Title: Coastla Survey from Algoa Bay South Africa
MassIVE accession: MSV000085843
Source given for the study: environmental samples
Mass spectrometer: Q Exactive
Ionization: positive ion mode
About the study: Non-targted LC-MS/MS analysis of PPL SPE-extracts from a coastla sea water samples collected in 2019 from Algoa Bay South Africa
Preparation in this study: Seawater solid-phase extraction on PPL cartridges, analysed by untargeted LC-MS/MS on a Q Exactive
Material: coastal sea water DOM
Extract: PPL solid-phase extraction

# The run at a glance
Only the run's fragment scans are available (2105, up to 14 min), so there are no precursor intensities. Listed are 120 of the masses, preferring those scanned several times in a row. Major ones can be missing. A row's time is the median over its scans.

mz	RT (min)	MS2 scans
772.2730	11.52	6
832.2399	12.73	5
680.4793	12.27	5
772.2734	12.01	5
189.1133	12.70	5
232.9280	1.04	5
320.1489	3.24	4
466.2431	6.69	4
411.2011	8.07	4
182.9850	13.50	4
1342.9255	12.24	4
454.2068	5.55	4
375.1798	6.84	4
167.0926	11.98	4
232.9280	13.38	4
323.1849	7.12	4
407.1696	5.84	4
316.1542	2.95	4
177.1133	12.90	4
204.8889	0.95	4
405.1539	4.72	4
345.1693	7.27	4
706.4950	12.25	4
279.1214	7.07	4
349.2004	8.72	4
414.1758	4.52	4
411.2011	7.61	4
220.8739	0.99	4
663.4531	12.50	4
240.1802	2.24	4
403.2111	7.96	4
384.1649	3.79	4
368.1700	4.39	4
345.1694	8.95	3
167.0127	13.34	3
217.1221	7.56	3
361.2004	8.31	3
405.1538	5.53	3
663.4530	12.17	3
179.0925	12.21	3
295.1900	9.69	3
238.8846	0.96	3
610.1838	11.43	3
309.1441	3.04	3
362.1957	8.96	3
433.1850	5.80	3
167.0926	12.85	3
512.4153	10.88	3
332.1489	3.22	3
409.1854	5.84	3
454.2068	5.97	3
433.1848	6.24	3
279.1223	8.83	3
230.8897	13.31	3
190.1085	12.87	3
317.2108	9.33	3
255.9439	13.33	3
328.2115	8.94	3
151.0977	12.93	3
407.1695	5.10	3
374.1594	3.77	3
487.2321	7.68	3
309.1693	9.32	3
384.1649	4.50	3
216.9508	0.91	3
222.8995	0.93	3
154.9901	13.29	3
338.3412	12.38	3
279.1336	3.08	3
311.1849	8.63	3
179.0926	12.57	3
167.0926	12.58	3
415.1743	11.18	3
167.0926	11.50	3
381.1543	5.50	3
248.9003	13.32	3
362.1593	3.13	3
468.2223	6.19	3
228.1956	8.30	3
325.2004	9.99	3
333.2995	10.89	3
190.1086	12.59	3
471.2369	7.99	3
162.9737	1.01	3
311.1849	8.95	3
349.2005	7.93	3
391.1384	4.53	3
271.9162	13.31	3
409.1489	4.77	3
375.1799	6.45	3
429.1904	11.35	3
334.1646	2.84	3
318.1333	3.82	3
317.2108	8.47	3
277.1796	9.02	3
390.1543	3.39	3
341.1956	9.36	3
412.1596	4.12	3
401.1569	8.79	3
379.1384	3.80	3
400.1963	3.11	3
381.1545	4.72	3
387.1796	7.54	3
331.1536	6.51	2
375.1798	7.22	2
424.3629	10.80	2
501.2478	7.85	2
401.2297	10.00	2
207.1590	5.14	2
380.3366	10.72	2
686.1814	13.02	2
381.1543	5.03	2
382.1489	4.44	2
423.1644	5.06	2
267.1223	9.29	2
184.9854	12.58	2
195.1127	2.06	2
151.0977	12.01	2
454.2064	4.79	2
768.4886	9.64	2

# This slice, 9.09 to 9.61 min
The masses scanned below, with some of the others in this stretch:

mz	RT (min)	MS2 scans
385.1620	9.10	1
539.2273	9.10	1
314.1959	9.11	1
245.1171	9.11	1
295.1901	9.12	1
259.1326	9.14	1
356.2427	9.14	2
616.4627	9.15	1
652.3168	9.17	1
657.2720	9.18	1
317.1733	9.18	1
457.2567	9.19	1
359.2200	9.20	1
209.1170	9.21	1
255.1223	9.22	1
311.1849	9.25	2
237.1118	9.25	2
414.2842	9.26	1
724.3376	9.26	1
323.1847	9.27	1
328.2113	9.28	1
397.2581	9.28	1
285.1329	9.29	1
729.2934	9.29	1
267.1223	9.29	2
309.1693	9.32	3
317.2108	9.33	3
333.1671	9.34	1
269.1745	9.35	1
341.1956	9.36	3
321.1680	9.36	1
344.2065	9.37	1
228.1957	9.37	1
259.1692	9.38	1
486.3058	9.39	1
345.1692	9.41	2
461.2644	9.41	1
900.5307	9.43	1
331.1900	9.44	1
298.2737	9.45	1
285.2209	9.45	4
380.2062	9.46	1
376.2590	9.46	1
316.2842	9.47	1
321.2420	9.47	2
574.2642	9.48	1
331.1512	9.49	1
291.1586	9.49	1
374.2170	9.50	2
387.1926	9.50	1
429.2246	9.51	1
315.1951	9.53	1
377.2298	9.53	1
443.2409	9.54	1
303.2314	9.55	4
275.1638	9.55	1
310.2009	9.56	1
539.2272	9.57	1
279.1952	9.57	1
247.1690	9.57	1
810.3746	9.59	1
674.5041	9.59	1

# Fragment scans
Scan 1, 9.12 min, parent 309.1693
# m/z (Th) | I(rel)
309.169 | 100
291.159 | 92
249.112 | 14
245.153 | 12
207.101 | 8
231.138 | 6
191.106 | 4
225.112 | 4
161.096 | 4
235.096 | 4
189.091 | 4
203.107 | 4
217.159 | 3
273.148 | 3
Likely formula C17H24O5 ([M+H]+, ion C17H25O5+). (p = 0.99).
Peaks: 309.169: C17H25O5+ (precursor); 291.159: C17H23O4+ loss of H2O; 249.112: C14H17O4+ loss of C3H8O; 245.153: C16H21O2+ loss of CH2O2 + H2O; 235.096: C13H15O4+ loss of C4H10O; 231.138: C15H19O2+ loss of C2H6O3; 225.112: C12H17O4+ loss of C5H8O; 207.101: C12H15O3+ loss of C5H10O2; 191.106: C12H15O2+ loss of C5H10O3; 161.096: C11H13O+ loss of C6H12O4

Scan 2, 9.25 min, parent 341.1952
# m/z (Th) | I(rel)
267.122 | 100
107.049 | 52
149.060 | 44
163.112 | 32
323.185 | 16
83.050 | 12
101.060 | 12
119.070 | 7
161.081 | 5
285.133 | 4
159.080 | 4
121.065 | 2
Composition C18H29O6+; not identified further. (p = 1.00). Class: Benzene and substituted derivatives.
Peaks: 323.185: C18H27O5+ loss of H2O; 285.133: C14H21O6+ loss of C4H8; 267.122: C14H19O5+ loss of C4H10O; 163.112: C11H15O+ loss of C7H14O5; 161.081: C7H13O4+ loss of C11H16O2; 149.060: C9H9O2+ loss of C9H20O4; 119.070: C5H11O3+; 107.049: C7H7O+; 101.060: C5H9O2+; 83.050: C5H7O+

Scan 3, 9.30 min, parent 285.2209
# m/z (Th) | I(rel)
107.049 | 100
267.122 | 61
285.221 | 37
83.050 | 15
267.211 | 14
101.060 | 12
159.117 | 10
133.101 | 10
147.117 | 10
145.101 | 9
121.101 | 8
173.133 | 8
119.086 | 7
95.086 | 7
Composition C20H29O+; not identified further. (p = 1.00).
Peaks: 285.221: C20H29O+ (precursor); 267.211: C20H27+ loss of H2O; 173.133: C13H17+ loss of C7H12O; 159.117: C12H15+ loss of C8H14O; 147.117: C11H15+ loss of C9H14O; 145.101: C11H13+ loss of C9H16O; 133.101: C10H13+ loss of C10H16O; 121.101: C9H13+ loss of C11H16O; 119.086: C9H11+ loss of C11H18O; 107.049: C7H7O+ loss of C13H22; 95.086: C7H11+ loss of C13H18O; 83.050: C5H7O+

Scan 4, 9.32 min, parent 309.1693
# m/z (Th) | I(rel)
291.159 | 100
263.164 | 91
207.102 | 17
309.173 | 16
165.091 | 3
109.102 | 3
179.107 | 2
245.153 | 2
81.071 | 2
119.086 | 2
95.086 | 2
Level 3: related to the [M+H]+ ion of a known compound, CC(C(=O)O)=C1CCC2(C)CCC(O)C(C)C2C1=O, with +C2H2O (+42.0106 Da). Formula C17H24O5, [M+H]+. The scaffold is a hypothesis.
Peaks: 309.173: C17H25O5+ (precursor); 291.159: C17H23O4+ loss of H2O; 263.164: C16H23O3+ loss of CH2O2; 179.107: C11H15O2+ loss of C6H10O3; 165.091: C10H13O2+ loss of C7H12O3; 119.086: C9H11+ loss of C8H14O5; 109.102: C8H13+; 95.086: C7H11+; 81.071: C6H9+

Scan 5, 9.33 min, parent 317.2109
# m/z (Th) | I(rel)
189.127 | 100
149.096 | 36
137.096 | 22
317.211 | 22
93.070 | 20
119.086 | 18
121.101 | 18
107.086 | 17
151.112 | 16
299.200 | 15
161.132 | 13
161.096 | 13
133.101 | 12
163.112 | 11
Composition C20H29O3+; not identified further. (p = 1.00).
Peaks: 317.211: C20H29O3+ (precursor); 299.200: C20H27O2+ loss of H2O; 189.127: C13H17O+ loss of C7H12O2; 163.112: C11H15O+ loss of C9H14O2; 161.132: C12H17+ loss of C8H12O3; 161.096: C11H13O+ loss of C9H16O2; 151.112: C10H15O+ loss of C10H14O2; 149.096: C10H13O+ loss of C10H16O2; 137.096: C9H13O+ loss of C11H16O2; 133.101: C10H13+ loss of C10H16O3; 121.101: C9H13+ loss of C11H16O3; 119.086: C9H11+ loss of C11H18O3; 107.086: C8H11+; 93.070: C7H9+

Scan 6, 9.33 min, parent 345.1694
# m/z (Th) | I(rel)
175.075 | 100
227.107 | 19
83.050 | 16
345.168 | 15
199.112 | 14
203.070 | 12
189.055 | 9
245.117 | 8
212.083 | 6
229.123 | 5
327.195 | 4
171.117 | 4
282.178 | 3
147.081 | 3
Composition C20H25O5+; not identified further. (p = 1.00).
Peaks: 345.168: C20H25O5+ (precursor); 229.123: C15H17O2+ loss of C5H8O3; 227.107: C15H15O2+ loss of C5H10O3; 203.070: C12H11O3+ loss of C8H14O2; 199.112: C14H15O+ loss of C6H10O4; 189.055: C11H9O3+ loss of C9H16O2; 175.075: C11H11O2+ loss of C9H14O3; 83.050: C5H7O+

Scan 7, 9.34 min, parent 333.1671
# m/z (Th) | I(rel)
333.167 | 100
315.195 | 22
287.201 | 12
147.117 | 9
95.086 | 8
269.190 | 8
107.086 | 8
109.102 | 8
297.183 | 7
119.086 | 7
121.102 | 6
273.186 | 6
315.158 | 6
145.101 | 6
Tentative composition C17H26NaO5+. A better scan would help confirm this. (p = 0.68).
Peaks: 333.167: C17H26NaO5+ (precursor); 147.117: C11H15+ loss of C6H11NaO5; 145.101: C11H13+ loss of C6H13NaO5; 121.102: C9H13+; 119.086: C9H11+; 109.102: C8H13+; 107.086: C8H11+; 95.086: C7H11+

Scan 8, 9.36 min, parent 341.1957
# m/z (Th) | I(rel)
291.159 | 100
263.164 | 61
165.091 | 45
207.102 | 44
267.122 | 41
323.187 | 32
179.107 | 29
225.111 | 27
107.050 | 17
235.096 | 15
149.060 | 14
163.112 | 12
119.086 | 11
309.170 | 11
Composition C18H29O6+; not identified further. (p = 0.99).
Peaks: 323.187: C18H27O5+ loss of H2O; 309.170: C17H25O5+ loss of CH4O; 291.159: C17H23O4+; 263.164: C16H23O3+ loss of C2H6O3; 207.102: C12H15O3+ loss of C6H14O3; 179.107: C11H15O2+ loss of C7H14O4; 165.091: C10H13O2+ loss of C8H16O4; 163.112: C11H15O+ loss of C7H14O5; 149.060: C9H9O2+ loss of C9H20O4; 119.086: C9H11+; 107.050: C7H7O+

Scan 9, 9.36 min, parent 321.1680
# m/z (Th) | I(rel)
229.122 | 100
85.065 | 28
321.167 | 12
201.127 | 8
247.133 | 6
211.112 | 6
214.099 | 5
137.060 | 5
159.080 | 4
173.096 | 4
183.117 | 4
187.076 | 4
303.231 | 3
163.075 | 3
Low-mass fragments fit 85.065 C5H9O+. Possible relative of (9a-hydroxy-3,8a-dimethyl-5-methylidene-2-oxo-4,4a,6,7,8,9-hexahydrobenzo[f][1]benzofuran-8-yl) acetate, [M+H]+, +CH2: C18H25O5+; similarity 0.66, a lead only.

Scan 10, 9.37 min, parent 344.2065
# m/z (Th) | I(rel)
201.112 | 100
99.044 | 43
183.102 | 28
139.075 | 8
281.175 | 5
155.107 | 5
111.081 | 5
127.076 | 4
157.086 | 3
Composition C17H30NO6+; not identified further. (p = 0.95).
Peaks: 281.175: C16H25O4+ loss of CH5NO2; 201.112: C10H17O4+ loss of C7H13NO2; 183.102: C10H15O3+ loss of C7H15NO3; 155.107: C9H15O2+ loss of C8H15NO4; 139.075: C8H11O2+; 111.081: C7H11O+; 99.044: C5H7O2+

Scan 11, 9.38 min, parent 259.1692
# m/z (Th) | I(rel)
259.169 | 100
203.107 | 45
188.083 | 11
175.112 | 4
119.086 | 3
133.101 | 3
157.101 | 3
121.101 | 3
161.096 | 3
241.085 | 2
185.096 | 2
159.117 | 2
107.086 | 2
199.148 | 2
Composition C17H23O2+; not identified further. (p = 1.00).
Peaks: 259.169: C17H23O2+ (precursor); 203.107: C13H15O2+ loss of C4H8; 199.148: C15H19+ loss of C2H4O2; 188.083: C12H12O2+•; 185.096: C13H13O+ loss of C4H10O; 175.112: C12H15O+ loss of C5H8O; 161.096: C11H13O+ loss of C6H10O; 159.117: C12H15+ loss of C5H8O2; 157.101: C12H13+ loss of C5H10O2; 133.101: C10H13+ loss of C7H10O2; 121.101: C9H13+ loss of C8H10O2; 119.086: C9H11+ loss of C8H12O2; 107.086: C8H11+ loss of C9H12O2

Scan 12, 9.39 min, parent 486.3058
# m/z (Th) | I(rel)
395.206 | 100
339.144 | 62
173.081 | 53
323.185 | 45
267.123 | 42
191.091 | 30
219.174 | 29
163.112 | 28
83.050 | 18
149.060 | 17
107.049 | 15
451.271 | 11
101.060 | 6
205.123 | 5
Likely formula C25H40O8 ([M+NH4]+, ion C25H44NO8+). (p = 0.78).
Peaks: 451.271: C25H39O7+ loss of H2O + NH3; 323.185: C18H27O5+ loss of C7H17NO3; 267.123: C14H19O5+; 219.174: C15H23O+; 205.123: C13H17O2+; 191.091: C8H15O5+; 173.081: C8H13O4+; 163.112: C11H15O+; 149.060: C9H9O2+; 107.049: C7H7O+; 101.060: C5H9O2+; 83.050: C5H7O+

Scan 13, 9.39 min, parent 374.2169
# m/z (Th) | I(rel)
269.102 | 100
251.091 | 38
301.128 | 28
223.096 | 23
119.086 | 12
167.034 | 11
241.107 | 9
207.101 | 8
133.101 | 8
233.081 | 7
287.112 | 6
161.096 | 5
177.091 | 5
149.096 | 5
Likely formula C18H28O7 ([M+NH4]+, ion C18H32NO7+). Some main peaks are unassigned, so the spectrum may be mixed.

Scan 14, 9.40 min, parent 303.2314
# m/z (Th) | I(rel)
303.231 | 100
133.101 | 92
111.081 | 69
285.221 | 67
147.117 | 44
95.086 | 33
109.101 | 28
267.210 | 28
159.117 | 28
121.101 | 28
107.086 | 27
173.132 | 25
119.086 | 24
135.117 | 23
Composition C20H31O2+; not identified further. (p = 1.00).
Peaks: 303.231: C20H31O2+ (precursor); 285.221: C20H29O+ loss of H2O; 267.210: C20H27+ loss of 2 H2O; 173.132: C13H17+ loss of C7H14O2; 159.117: C12H15+ loss of C8H16O2; 147.117: C11H15+ loss of C9H16O2; 135.117: C10H15+ loss of C10H16O2; 133.101: C10H13+ loss of C10H18O2; 121.101: C9H13+ loss of C11H18O2; 119.086: C9H11+ loss of C11H20O2; 111.081: C7H11O+ loss of C13H20O; 109.101: C8H13+ loss of C12H18O2; 107.086: C8H11+ loss of C12H20O2; 95.086: C7H11+

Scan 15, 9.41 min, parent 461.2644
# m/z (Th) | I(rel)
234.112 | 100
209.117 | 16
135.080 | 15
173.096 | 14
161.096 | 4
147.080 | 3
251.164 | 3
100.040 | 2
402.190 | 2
Likely formula C25H33NO6 ([M+NH4]+, ion C25H37N2O6+). (p = 0.93). Class: Benzene and substituted derivatives.
Peaks: 234.112: C13H16NO3+; 209.117: C12H17O3+; 173.096: C12H13O+; 161.096: C11H13O+
Candidates for C25H33NO6 [M+NH4]+, with the chance of each: CC(C)OCC(O)COc1ccc(C(C)(C)c2ccc(OCC3CNC(=O)O3)cc2)cc1 (in silico) 20%; other 80%

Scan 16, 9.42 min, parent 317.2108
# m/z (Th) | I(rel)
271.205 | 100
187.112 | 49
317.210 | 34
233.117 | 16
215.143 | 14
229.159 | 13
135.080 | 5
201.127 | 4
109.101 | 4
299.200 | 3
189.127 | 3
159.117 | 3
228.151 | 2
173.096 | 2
Composition C20H29O3+; not identified further. (p = 1.00).
Peaks: 317.210: C20H29O3+ (precursor); 271.205: C19H27O+ loss of CH2O2; 233.117: C14H17O3+ loss of C6H12; 229.159: C16H21O+ loss of C4H8O2; 215.143: C15H19O+ loss of C5H10O2; 201.127: C14H17O+ loss of C6H12O2; 187.112: C13H15O+ loss of C7H14O2

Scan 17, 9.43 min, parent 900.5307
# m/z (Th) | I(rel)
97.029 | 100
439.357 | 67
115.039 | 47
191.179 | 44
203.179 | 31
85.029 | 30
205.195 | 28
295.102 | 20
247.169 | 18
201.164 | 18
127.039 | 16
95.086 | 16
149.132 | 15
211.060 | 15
[M+NH4]+ of C46H74O16; a weak lead is CC1(C)CCC2(C(=O)O)CCC3(C)C(=CCC4C5(C)CCC(OC6OCC(O)C(O)C6OC6OCC(O)C(OC7OC(CO)C(O)C(O)C7O)C6O)C(C)(C)C5CCC43C)C2C1 or something close to it. (p = 0.52). Class: Prenol lipids.
Peaks: 439.357: C30H47O2+; 295.102: C11H19O9+; 247.169: C16H23O2+; 211.060: C10H11O5+; 205.195: C15H25+; 203.179: C15H23+; 201.164: C15H21+; 191.179: C14H23+; 149.132: C11H17+; 127.039: C6H7O3+; 115.039: C5H7O3+; 97.029: C5H5O2+; 95.086: C7H11+; 85.029: C4H5O2+

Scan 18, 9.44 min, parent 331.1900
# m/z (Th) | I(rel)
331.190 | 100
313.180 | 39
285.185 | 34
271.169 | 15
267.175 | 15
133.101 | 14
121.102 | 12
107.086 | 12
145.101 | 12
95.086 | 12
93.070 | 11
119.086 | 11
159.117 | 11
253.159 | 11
Composition C20H27O4+; not identified further. (p = 1.00).
Peaks: 331.190: C20H27O4+ (precursor); 313.180: C20H25O3+ loss of H2O; 285.185: C19H25O2+ loss of CH2O2; 271.169: C18H23O2+ loss of C2H4O2; 267.175: C19H23O+ loss of CH2O2 + H2O; 253.159: C18H21O+ loss of C2H6O3; 159.117: C12H15+ loss of C8H12O4; 145.101: C11H13+ loss of C9H14O4; 133.101: C10H13+ loss of C10H14O4; 121.102: C9H13+; 119.086: C9H11+; 107.086: C8H11+; 95.086: C7H11+; 93.070: C7H9+

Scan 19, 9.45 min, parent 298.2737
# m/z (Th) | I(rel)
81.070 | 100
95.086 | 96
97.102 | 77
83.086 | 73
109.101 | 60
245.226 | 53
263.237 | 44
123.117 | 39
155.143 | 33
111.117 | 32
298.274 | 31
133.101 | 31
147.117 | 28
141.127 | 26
Composition C18H36NO2+; not identified further. (p = 1.00). Class: Fatty Acyls.
Peaks: 298.274: C18H36NO2+ (precursor); 263.237: C18H31O+ loss of H2O + NH3; 245.226: C18H29+ loss of 2 H2O + NH3; 155.143: C10H19O+ loss of C8H17NO; 147.117: C11H15+; 141.127: C9H17O+ loss of C9H19NO; 133.101: C10H13+; 123.117: C9H15+ loss of C9H21NO2; 111.117: C8H15+ loss of C10H21NO2; 109.101: C8H13+ loss of C10H23NO2; 97.102: C7H13+; 95.086: C7H11+; 83.086: C6H11+; 81.070: C6H9+

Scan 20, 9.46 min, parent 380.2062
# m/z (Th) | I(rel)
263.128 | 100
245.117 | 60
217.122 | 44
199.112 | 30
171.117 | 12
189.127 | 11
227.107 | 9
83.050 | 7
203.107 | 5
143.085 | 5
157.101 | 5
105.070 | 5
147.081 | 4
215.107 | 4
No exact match. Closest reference: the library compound, C=C1C(=O)OC2CC(C)=CC(=O)C=C(C)C(OC(=O)C(C)=CC)C(O)C12 ([M+NH4]+ 378.1911), shifted by +2.0157 (+H2). Formula C20H26O6, [M+NH4]+. Treat the relationship as a lead only.
Peaks: 263.128: C15H19O4+ loss of C5H11NO2; 245.117: C15H17O3+ loss of C5H13NO3; 217.122: C14H17O2+ loss of C6H13NO4; 215.107: C14H15O2+ loss of C6H15NO4; 203.107: C13H15O2+ loss of C7H15NO4; 199.112: C14H15O+ loss of C6H15NO5; 189.127: C13H17O+ loss of C7H13NO5; 171.117: C13H15+; 157.101: C12H13+; 147.081: C10H11O+; 143.085: C11H11+; 105.070: C8H9+; 83.050: C5H7O+

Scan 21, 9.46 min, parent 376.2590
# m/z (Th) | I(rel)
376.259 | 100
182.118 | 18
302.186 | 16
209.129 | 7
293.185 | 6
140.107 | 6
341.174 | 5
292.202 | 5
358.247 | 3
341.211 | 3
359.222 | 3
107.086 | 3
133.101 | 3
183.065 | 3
Likely formula C21H33N3O3 ([M+H]+, ion C21H34N3O3+). (p = 0.72).
Peaks: 376.259: C21H34N3O3+ (precursor); 302.186: C17H24N3O2+ loss of C4H10O; 292.202: C16H26N3O2+ loss of C5H8O; 209.129: C11H17N2O2+ loss of C10H17NO; 183.065: C7H9N3O3+•; 182.118: C10H16NO2+ loss of C11H18N2O; 140.107: C8H14NO+; 133.101: C10H13+; 107.086: C8H11+
Candidates for C21H33N3O3 [M+H]+, with the chance of each: CC(C)(C)C(=O)Nc1cc(NC(=O)C(C)(C)C)cc(NC(=O)C(C)(C)C)c1 10%; 16-[(aminocarbonyl)hydrazono]stachan-18-oic acid, CC12CCC3C(CCC4C(C)(C(=O)O)CCCC34C)(CC1=NNC(N)=O)C2 8%; other 82%

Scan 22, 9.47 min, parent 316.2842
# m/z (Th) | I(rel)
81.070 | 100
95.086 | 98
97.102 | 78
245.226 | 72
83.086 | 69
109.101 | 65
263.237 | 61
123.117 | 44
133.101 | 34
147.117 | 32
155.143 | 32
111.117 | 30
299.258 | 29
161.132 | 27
Composition C18H38NO3+; not identified further. (p = 1.00).
Peaks: 299.258: C18H35O3+ loss of NH3; 263.237: C18H31O+ loss of 2 H2O + NH3; 245.226: C18H29+; 161.132: C12H17+; 155.143: C10H19O+ loss of C8H19NO2; 147.117: C11H15+; 133.101: C10H13+; 123.117: C9H15+; 111.117: C8H15+; 109.101: C8H13+; 97.102: C7H13+; 95.086: C7H11+; 83.086: C6H11+; 81.070: C6H9+

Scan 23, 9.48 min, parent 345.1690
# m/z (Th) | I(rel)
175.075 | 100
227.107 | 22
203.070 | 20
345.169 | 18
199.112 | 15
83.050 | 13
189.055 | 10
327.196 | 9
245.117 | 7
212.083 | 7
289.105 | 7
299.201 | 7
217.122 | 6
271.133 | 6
Composition C20H25O5+; not identified further. (p = 1.00).
Peaks: 345.169: C20H25O5+ (precursor); 271.133: C17H19O3+ loss of C3H6O2; 245.117: C15H17O3+ loss of C5H8O2; 227.107: C15H15O2+ loss of C5H10O3; 217.122: C14H17O2+ loss of C6H8O3; 203.070: C12H11O3+ loss of C8H14O2; 199.112: C14H15O+ loss of C6H10O4; 189.055: C11H9O3+ loss of C9H16O2; 175.075: C11H11O2+ loss of C9H14O3; 83.050: C5H7O+

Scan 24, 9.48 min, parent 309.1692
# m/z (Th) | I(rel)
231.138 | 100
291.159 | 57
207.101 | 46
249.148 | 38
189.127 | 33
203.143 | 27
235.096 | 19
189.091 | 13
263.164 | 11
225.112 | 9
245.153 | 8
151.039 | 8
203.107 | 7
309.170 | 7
Composition C17H25O5+; not identified further. (p = 1.00).
Peaks: 309.170: C17H25O5+ (precursor); 291.159: C17H23O4+ loss of H2O; 263.164: C16H23O3+ loss of CH2O2; 249.148: C15H21O3+ loss of C2H4O2; 245.153: C16H21O2+ loss of CH2O2 + H2O; 235.096: C13H15O4+ loss of C4H10O; 231.138: C15H19O2+ loss of C2H6O3; 225.112: C12H17O4+ loss of C5H8O; 207.101: C12H15O3+ loss of C5H10O2; 203.143: C14H19O+ loss of C3H6O4; 203.107: C13H15O2+ loss of C4H10O3; 189.127: C13H17O+ loss of C4H8O4; 189.091: C12H13O2+ loss of C5H12O3; 151.039: C8H7O3+ loss of C9H18O2

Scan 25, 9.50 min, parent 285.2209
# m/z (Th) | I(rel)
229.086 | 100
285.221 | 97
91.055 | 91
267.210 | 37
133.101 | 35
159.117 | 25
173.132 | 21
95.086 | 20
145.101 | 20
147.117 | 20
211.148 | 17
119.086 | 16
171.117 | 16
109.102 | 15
Composition C20H29O+; not identified further. (p = 1.00).
Peaks: 285.221: C20H29O+ (precursor); 267.210: C20H27+ loss of H2O; 211.148: C16H19+ loss of C4H10O; 173.132: C13H17+ loss of C7H12O; 171.117: C13H15+ loss of C7H14O; 159.117: C12H15+ loss of C8H14O; 147.117: C11H15+ loss of C9H14O; 145.101: C11H13+ loss of C9H16O; 133.101: C10H13+ loss of C10H16O; 119.086: C9H11+ loss of C11H18O; 109.102: C8H13+ loss of C12H16O; 95.086: C7H11+ loss of C13H18O; 91.055: C7H7+ loss of C13H22O

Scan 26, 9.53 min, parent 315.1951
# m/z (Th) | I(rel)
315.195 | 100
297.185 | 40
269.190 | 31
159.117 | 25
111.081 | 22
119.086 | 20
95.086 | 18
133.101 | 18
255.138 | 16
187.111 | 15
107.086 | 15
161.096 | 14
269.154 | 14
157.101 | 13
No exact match. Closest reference: 7-hydroxy-10-(hydroxymethyl)-4,8,11,15-tetramethylbicyclo[11.2.0]pentadeca-4,8,14-trien-6-one, CC1=CC(=O)C(O)C(C)=CC(CO)C(C)CC2C=C(C)C2CC1 ([M+H-2H2O]+ 283.2056), shifted by +31.9898 (+O2). That gives C20H27O3+. The link is tentative.
Peaks: 315.195: C20H27O3+ (precursor); 297.185: C20H25O2+ loss of H2O; 269.154: C18H21O2+ loss of C2H6O; 255.138: C17H19O2+ loss of C3H8O; 187.111: C13H15O+ loss of C7H12O2; 161.096: C11H13O+ loss of C9H14O2; 159.117: C12H15+ loss of C8H12O3; 157.101: C12H13+ loss of C8H14O3; 133.101: C10H13+ loss of C10H14O3; 119.086: C9H11+ loss of C11H16O3; 107.086: C8H11+; 95.086: C7H11+

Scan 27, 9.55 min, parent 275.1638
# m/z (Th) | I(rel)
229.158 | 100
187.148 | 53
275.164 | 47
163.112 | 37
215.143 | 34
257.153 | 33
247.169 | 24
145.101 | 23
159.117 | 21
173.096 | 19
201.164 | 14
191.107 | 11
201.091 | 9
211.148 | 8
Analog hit: Terrecyclic Acid | C=C1C(=O)CC2C3CCC(C(=O)O)C12CC3(C)C | [M+H]+ | delta +26.0157 | +C2H2. Ion C17H23O3+, neutral C17H22O3. Reads as C2H2 more (two carbons and a double bond). The scaffold is a hypothesis.
Peaks: 275.164: C17H23O3+ (precursor); 257.153: C17H21O2+ loss of H2O; 247.169: C16H23O2+ loss of CO; 229.158: C16H21O+ loss of CH2O2; 215.143: C15H19O+ loss of C2H4O2; 211.148: C16H19+ loss of CH2O2 + H2O; 201.164: C15H21+ loss of C2H2O3; 201.091: C13H13O2+ loss of C4H10O; 191.107: C12H15O2+ loss of C5H8O; 187.148: C14H19+ loss of C3H4O3; 173.096: C12H13O+ loss of C5H10O2; 159.117: C12H15+ loss of C5H8O3; 145.101: C11H13+ loss of C6H10O3

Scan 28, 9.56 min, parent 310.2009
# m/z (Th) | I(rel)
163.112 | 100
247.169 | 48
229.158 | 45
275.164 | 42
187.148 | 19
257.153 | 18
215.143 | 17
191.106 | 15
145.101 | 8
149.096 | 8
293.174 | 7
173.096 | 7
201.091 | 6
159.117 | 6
Composition C17H28NO4+; not identified further. (p = 1.00).
Peaks: 293.174: C17H25O4+ loss of NH3; 275.164: C17H23O3+ loss of H2O + NH3; 257.153: C17H21O2+ loss of 2 H2O + NH3; 247.169: C16H23O2+ loss of CH5NO2; 229.158: C16H21O+; 215.143: C15H19O+; 191.106: C12H15O2+ loss of C5H13NO2; 187.148: C14H19+ loss of C3H9NO4; 163.112: C11H15O+ loss of C6H13NO3; 159.117: C12H15+ loss of C5H13NO4; 149.096: C10H13O+ loss of C7H15NO3; 145.101: C11H13+ loss of C6H15NO4

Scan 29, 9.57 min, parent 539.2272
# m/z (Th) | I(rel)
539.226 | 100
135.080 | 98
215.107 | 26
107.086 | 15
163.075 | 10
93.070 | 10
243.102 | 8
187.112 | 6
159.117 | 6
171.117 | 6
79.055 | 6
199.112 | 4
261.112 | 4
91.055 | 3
Formula only (level 4): ion C30H35O9+; adduct uncertain.
Peaks: 539.226: C30H35O9+ (precursor); 261.112: C15H17O4+; 243.102: C15H15O3+; 215.107: C14H15O2+; 199.112: C14H15O+; 187.112: C13H15O+; 171.117: C13H15+; 163.075: C10H11O2+; 159.117: C12H15+; 107.086: C8H11+; 93.070: C7H9+; 79.055: C6H7+

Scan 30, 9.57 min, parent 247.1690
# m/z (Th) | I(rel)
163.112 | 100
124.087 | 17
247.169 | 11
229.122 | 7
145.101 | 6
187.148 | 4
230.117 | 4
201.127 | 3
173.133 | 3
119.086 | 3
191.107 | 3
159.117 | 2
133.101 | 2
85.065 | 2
Composition C16H23O2+; not identified further. (p = 1.00).
Peaks: 247.169: C16H23O2+ (precursor); 163.112: C11H15O+ loss of C5H8O; 145.101: C11H13+ loss of C5H10O2

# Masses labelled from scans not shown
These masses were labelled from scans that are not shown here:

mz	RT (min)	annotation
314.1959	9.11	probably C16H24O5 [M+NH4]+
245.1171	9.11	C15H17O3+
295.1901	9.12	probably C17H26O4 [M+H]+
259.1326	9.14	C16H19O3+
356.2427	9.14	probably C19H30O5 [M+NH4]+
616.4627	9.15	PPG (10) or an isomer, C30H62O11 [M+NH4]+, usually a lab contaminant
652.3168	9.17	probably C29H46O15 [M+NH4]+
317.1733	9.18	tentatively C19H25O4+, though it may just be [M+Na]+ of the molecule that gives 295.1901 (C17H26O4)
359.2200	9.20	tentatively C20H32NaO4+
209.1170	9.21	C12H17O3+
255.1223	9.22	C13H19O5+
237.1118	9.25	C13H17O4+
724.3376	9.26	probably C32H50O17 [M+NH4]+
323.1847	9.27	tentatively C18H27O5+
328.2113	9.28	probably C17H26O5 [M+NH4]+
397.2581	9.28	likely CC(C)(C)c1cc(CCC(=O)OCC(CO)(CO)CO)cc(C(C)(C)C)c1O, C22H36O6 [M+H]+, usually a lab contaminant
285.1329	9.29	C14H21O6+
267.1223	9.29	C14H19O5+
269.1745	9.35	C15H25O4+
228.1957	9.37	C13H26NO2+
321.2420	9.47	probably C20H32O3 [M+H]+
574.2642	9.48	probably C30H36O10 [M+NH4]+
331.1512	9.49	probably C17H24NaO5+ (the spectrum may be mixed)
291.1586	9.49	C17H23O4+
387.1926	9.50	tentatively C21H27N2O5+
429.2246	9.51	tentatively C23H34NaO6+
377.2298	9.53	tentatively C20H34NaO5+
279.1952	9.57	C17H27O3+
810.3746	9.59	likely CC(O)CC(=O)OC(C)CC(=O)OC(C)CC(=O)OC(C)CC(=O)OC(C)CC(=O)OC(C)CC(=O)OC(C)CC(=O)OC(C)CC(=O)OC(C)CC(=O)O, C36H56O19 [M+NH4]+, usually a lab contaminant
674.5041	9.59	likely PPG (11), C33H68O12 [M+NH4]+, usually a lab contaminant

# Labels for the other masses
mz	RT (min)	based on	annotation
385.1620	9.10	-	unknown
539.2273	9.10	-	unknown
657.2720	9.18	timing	probably [M+Na]+ of the molecule that gives 652.3168 (C29H46O15)
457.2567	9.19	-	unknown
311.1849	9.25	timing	probably [M+H]+ of the molecule that gives 328.2113 (C17H26O5)
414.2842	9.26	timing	probably [M+NH4]+ of the molecule that gives 397.2581 (C22H36O6), usually a lab contaminant
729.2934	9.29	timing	probably [M+Na]+ of the molecule that gives 724.3376 (C32H50O17)
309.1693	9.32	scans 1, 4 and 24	probably C17H24O5 [M+H]+
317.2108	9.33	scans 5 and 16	C20H29O3+
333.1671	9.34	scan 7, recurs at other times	tentatively C17H26NaO5+ (perhaps background, or a peak's tail)
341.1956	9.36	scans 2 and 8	C18H29O6+
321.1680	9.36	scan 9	unknown
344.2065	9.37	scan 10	C17H30NO6+
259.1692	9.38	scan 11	C17H23O2+
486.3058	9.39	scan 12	probably C25H40O8 [M+NH4]+
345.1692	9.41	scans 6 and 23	C20H25O5+
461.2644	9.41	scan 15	probably C25H33NO6 [M+NH4]+
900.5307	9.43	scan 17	tentatively CC1(C)CCC2(C(=O)O)CCC3(C)C(=CCC4C5(C)CCC(OC6OCC(O)C(O)C6OC6OCC(O)C(OC7OC(CO)C(O)C(O)C7O)C6O)C(C)(C)C5CCC43C)C2C1 or an isomer, C46H74O16 [M+NH4]+
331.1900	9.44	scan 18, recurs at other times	C20H27O4+ (perhaps background, or a peak's tail)
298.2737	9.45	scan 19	C18H36NO2+
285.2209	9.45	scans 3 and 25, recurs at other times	C20H29O+ (perhaps background, or a peak's tail)
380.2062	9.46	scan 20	probably C20H26O6 [M+NH4]+
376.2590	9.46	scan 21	probably C21H33N3O3 [M+H]+
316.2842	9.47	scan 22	C18H38NO3+
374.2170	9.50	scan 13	probably C18H28O7 [M+NH4]+ (the spectrum may be mixed)
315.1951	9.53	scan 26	C20H27O3+
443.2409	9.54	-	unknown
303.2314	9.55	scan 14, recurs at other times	C20H31O2+ (perhaps background, or a peak's tail)
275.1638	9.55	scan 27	probably C17H22O3 [M+H]+
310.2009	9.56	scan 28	C17H28NO4+
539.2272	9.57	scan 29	C30H35O9+
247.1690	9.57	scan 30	C16H23O2+

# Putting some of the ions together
- At 9.17 min, 2 masses probably come from one molecule, C29H46O15: 652.3168 [M+NH4]+ and 657.2720 [M+Na]+.
- At 9.26 min, 2 masses probably come from one molecule, C32H50O17: 724.3376 [M+NH4]+ and 729.2934 [M+Na]+.
- At 9.28 min, 2 masses probably come from one molecule, C17H26O5: 328.2113 [M+NH4]+ and 311.1849 [M+H]+.
- At 9.28 min, 2 masses probably come from one molecule, likely CC(C)(C)c1cc(CCC(=O)OCC(CO)(CO)CO)cc(C(C)(C)C)c1O (C22H36O6), usually a lab contaminant: 397.2581 [M+H]+ and 414.2842 [M+NH4]+.